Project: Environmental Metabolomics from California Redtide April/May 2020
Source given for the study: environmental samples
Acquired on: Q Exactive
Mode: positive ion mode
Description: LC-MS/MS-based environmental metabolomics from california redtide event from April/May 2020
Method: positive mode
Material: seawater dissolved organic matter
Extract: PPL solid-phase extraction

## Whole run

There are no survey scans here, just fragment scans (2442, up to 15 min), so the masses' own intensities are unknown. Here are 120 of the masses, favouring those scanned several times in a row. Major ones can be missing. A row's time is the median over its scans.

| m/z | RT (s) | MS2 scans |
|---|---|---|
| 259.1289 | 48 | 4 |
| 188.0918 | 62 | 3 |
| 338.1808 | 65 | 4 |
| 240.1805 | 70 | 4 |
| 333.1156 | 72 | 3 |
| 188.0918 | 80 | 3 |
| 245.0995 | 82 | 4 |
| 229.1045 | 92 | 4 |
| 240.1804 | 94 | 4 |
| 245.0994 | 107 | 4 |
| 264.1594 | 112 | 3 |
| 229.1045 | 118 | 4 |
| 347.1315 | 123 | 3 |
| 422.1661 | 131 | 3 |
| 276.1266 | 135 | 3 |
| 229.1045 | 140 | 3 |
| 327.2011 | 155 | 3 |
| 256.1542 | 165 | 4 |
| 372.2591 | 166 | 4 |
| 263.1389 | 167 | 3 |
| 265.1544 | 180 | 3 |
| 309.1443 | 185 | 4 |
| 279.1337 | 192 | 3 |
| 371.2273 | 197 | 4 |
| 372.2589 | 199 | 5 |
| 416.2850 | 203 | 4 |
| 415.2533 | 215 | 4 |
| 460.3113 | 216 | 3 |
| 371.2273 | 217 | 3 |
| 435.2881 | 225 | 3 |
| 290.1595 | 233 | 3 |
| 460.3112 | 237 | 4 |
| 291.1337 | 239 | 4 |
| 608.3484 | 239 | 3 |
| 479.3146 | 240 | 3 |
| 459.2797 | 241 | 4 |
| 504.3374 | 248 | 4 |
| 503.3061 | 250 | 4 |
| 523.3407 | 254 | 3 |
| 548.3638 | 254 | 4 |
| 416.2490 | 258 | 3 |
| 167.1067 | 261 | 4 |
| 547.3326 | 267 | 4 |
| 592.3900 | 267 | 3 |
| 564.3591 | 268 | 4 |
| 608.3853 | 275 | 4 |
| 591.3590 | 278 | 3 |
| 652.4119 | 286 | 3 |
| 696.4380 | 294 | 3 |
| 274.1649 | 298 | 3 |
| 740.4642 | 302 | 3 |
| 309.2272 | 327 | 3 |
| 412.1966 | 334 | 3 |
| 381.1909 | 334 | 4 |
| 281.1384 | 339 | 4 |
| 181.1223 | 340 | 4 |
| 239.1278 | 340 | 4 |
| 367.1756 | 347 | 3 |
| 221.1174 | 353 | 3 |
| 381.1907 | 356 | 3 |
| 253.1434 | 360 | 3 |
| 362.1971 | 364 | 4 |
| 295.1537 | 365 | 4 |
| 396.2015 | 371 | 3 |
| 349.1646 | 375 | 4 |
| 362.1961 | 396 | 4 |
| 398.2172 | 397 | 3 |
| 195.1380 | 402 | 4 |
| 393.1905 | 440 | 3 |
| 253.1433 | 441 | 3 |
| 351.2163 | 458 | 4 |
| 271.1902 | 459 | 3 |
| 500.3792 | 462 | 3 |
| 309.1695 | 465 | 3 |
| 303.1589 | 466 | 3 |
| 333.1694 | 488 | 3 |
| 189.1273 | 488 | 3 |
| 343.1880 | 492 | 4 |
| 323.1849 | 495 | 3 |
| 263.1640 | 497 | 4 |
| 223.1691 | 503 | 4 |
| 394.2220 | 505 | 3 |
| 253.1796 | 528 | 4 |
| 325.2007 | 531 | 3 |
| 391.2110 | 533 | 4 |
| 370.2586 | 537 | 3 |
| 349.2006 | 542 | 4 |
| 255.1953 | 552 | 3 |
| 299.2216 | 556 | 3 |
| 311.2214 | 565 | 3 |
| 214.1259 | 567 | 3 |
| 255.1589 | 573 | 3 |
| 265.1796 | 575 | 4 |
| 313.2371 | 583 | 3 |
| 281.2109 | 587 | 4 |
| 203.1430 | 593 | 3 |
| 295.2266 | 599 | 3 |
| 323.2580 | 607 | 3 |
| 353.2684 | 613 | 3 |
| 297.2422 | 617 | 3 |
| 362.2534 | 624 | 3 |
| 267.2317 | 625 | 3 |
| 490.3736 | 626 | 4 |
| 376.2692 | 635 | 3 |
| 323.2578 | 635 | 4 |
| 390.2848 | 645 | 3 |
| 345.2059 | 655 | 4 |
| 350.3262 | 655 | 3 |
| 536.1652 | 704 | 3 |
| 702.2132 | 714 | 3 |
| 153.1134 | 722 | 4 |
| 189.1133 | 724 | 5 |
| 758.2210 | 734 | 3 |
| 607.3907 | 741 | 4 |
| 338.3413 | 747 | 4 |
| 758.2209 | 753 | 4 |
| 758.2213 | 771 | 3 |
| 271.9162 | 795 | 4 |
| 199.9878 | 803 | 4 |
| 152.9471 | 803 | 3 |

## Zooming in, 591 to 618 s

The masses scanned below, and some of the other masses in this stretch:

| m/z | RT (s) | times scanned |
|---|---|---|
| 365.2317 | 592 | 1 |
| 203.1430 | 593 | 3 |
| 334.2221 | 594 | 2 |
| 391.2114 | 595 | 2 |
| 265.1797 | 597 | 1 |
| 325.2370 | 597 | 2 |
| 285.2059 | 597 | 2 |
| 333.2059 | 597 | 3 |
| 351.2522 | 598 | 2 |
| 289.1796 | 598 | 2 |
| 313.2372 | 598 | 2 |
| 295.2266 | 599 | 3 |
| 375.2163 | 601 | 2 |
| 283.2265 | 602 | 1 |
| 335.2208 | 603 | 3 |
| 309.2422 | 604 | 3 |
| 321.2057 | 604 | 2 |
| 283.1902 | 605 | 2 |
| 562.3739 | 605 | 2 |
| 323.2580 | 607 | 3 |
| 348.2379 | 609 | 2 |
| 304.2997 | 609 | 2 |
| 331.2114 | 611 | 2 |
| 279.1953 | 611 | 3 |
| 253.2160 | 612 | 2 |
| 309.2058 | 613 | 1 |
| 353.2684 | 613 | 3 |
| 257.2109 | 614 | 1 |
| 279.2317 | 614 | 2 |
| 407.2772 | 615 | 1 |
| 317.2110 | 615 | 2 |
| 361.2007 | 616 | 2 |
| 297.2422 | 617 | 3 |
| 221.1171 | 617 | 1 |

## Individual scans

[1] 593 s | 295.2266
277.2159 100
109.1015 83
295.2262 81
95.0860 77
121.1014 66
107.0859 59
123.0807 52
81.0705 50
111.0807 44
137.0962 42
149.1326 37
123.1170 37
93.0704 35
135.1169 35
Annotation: Likely formula C18H30O3 ([M+H]+, ion C18H31O3+).
Peak formulas, by exact mass: 295.2262 C18H31O3+ (precursor) | 149.1326 C11H17+ | 137.0962 C9H13O+ | 135.1169 C10H15+ | 123.1170 C9H15+ | 111.0807 C7H11O+ | 109.1015 C8H13+ | 107.0859 C8H11+ | 95.0860 C7H11+ | 93.0704 C7H9+ | 81.0705 C6H9+

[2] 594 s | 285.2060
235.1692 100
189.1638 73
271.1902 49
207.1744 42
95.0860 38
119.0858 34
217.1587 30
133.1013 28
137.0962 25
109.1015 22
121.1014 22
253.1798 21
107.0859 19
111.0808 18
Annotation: Likely formula C16H28O4 ([M+H]+, ion C16H29O4+).
Peak formulas, by exact mass: 235.1692 C15H23O2+ | 217.1587 C15H21O+ | 207.1744 C14H23O+ loss of C2H6O3 | 189.1638 C14H21+ | 137.0962 C9H13O+ | 119.0858 C9H11+ | 111.0808 C7H11O+ | 109.1015 C8H13+ | 107.0859 C8H11+ | 95.0860 C7H11+

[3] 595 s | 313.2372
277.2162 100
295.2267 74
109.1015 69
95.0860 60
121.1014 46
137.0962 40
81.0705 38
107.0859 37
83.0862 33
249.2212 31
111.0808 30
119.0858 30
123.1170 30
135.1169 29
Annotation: Likely formula C18H32O4 ([M+H]+, ion C18H33O4+).
Peak formulas, by exact mass: 137.0962 C9H13O+ | 135.1169 C10H15+ | 123.1170 C9H15+ | 119.0858 C9H11+ | 111.0808 C7H11O+ | 109.1015 C8H13+ | 107.0859 C8H11+ | 95.0860 C7H11+ | 83.0862 C6H11+ | 81.0705 C6H9+

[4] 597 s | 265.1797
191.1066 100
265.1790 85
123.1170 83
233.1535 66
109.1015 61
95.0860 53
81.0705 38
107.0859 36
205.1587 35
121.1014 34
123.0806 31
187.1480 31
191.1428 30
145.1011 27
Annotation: Neutral losses: CH4O to 233.1535, C2H4O2 to 205.1587. Small ions: 123.1170 C9H15+, 109.1015 C8H13+, 107.0859 C8H11+, 95.0860 C7H11+, 81.0705 C6H9+.

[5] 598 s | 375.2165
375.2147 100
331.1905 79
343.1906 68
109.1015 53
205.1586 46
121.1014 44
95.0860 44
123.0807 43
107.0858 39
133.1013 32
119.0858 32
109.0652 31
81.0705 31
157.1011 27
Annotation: Neutral losses: CH4O to 343.1906. Small ions: 119.0858 C9H11+, 109.1015 C8H13+, 109.0652 C7H9O+, 107.0858 C8H11+, 95.0860 C7H11+, 81.0705 C6H9+.

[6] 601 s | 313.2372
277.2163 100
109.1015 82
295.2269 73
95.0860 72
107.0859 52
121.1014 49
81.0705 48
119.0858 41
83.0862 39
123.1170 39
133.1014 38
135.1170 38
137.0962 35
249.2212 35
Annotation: Likely formula C18H32O4 ([M+H]+, ion C18H33O4+).
Peak formulas, by exact mass: 137.0962 C9H13O+ | 135.1170 C10H15+ | 123.1170 C9H15+ | 119.0858 C9H11+ | 109.1015 C8H13+ | 107.0859 C8H11+ | 95.0860 C7H11+ | 83.0862 C6H11+ | 81.0705 C6H9+

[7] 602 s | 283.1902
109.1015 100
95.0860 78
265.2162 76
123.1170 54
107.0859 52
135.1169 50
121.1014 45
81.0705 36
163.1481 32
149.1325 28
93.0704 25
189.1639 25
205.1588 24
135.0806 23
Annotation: Likely formula C16H26O4 ([M+H]+, ion C16H27O4+).
Peak formulas, by exact mass: 205.1588 C14H21O+ loss of C2H6O3 | 189.1639 C14H21+ loss of C2H6O4 | 163.1481 C12H19+ | 149.1325 C11H17+ | 135.1169 C10H15+ | 123.1170 C9H15+ | 109.1015 C8H13+ | 107.0859 C8H11+ | 95.0860 C7H11+ | 93.0704 C7H9+ | 81.0705 C6H9+

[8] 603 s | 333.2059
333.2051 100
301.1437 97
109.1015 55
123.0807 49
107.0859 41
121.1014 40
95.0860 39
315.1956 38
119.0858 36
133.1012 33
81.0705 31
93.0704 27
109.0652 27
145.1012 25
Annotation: Neutral losses: H2O to 315.1956. Small ions: 119.0858 C9H11+, 109.1015 C8H13+, 109.0652 C7H9O+, 107.0859 C8H11+, 95.0860 C7H11+, 93.0704 C7H9+, 81.0705 C6H9+.

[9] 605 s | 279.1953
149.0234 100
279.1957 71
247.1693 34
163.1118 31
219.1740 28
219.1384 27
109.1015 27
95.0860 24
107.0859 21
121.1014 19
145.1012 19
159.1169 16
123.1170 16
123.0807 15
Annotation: Ion formula C17H27O3+; adduct and structure open.
Peak formulas, by exact mass: 279.1957 C17H27O3+ (precursor) | 247.1693 C16H23O2+ loss of CH4O | 219.1384 C14H19O2+ loss of C3H8O | 163.1118 C11H15O+ | 159.1169 C12H15+ | 123.1170 C9H15+ | 109.1015 C8H13+ | 107.0859 C8H11+ | 95.0860 C7H11+

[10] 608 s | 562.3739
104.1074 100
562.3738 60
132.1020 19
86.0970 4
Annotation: Best ion formula, uncertain: C32H52NO7+. Class: Glycerolipids.
Peak formulas, by exact mass: 562.3738 C32H52NO7+ (precursor) | 132.1020 C6H14NO2+ | 104.1074 C5H14NO+ | 86.0970 C5H12N+

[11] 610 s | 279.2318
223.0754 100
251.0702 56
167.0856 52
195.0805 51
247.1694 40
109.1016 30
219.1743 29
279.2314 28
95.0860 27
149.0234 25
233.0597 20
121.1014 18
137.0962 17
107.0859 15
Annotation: Ion formula C18H31O2+; adduct and structure open. This scan alone may not settle the call. Much of the strong signal is not assigned to this ion.

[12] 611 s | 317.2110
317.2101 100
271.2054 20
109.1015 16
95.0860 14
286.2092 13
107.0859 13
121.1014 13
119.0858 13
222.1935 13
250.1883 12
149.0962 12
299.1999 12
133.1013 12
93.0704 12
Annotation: Small ions: 149.0962 C10H13O+, 119.0858 C9H11+, 109.1015 C8H13+, 107.0859 C8H11+, 95.0860 C7H11+, 93.0704 C7H9+.

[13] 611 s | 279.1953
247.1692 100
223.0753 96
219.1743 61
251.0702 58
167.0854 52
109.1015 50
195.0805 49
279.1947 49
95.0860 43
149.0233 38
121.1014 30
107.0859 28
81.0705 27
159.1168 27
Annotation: Ion formula C17H27O3+; adduct and structure open.
Peak formulas, by exact mass: 279.1947 C17H27O3+ (precursor) | 219.1743 C15H23O+ loss of C2H4O2 | 159.1168 C12H15+ | 109.1015 C8H13+ | 107.0859 C8H11+ | 95.0860 C7H11+ | 81.0705 C6H9+

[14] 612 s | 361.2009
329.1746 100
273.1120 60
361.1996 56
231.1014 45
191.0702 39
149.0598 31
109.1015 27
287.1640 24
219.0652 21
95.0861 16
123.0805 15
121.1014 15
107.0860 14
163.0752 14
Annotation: Small ions: 109.1015 C8H13+, 107.0860 C8H11+, 95.0861 C7H11+.

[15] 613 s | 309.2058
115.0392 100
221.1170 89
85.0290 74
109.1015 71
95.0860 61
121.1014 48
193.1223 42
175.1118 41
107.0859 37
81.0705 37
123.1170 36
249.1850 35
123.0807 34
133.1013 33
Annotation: Likely formula C18H28O4 ([M+H]+, ion C18H29O4+). This scan alone may not settle the call.
Peak formulas, by exact mass: 249.1850 C16H25O2+ loss of C2H4O2 | 193.1223 C12H17O2+ | 175.1118 C12H15O+ | 123.1170 C9H15+ | 115.0392 C5H7O3+ | 109.1015 C8H13+ | 107.0859 C8H11+ | 95.0860 C7H11+ | 85.0290 C4H5O2+ | 81.0705 C6H9+

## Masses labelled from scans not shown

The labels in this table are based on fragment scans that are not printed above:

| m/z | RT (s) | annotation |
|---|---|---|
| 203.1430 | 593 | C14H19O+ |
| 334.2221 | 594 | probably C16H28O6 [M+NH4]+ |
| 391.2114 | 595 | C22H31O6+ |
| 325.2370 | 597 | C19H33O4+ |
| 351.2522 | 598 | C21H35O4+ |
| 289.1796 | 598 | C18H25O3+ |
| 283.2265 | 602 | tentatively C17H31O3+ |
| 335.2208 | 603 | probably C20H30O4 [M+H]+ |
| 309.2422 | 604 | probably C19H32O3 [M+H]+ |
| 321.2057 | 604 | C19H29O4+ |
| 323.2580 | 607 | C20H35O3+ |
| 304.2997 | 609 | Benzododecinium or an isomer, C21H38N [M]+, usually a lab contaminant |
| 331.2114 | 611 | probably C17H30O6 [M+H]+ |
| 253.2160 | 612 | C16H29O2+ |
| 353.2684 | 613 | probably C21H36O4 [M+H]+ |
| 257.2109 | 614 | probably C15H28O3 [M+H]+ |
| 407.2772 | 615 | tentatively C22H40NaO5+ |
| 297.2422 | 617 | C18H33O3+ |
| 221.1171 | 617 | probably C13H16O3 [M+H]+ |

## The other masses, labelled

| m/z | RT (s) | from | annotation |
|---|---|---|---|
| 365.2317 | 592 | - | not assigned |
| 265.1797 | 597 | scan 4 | not assigned |
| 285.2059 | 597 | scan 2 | probably C16H28O4 [M+H]+ |
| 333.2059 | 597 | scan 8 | not assigned |
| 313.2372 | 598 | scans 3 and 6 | probably C18H32O4 [M+H]+ |
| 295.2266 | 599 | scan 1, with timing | probably [M+H-H2O]+ of the molecule that gives 313.2372 (C18H32O4) |
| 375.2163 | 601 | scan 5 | not assigned |
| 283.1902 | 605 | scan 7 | probably C16H26O4 [M+H]+ |
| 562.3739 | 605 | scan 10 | tentatively C32H52NO7+ |
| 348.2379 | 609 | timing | probably [M+NH4]+ of the molecule that gives 331.2114 (C17H30O6) |
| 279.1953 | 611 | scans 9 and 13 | C17H27O3+ |
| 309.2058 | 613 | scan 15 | probably C18H28O4 [M+H]+ |
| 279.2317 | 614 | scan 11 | probably C18H31O2+ (the spectrum may be mixed) |
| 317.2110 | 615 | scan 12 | not assigned |
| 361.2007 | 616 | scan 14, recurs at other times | not assigned (perhaps background, or a peak's tail) |

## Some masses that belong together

- At 598 s, 2 masses probably come from one molecule, C18H32O4: 313.2372 [M+H]+ and 295.2266 [M+H-H2O]+.
- At 611 s, 2 masses probably come from one molecule, C17H30O6: 331.2114 [M+H]+ and 348.2379 [M+NH4]+.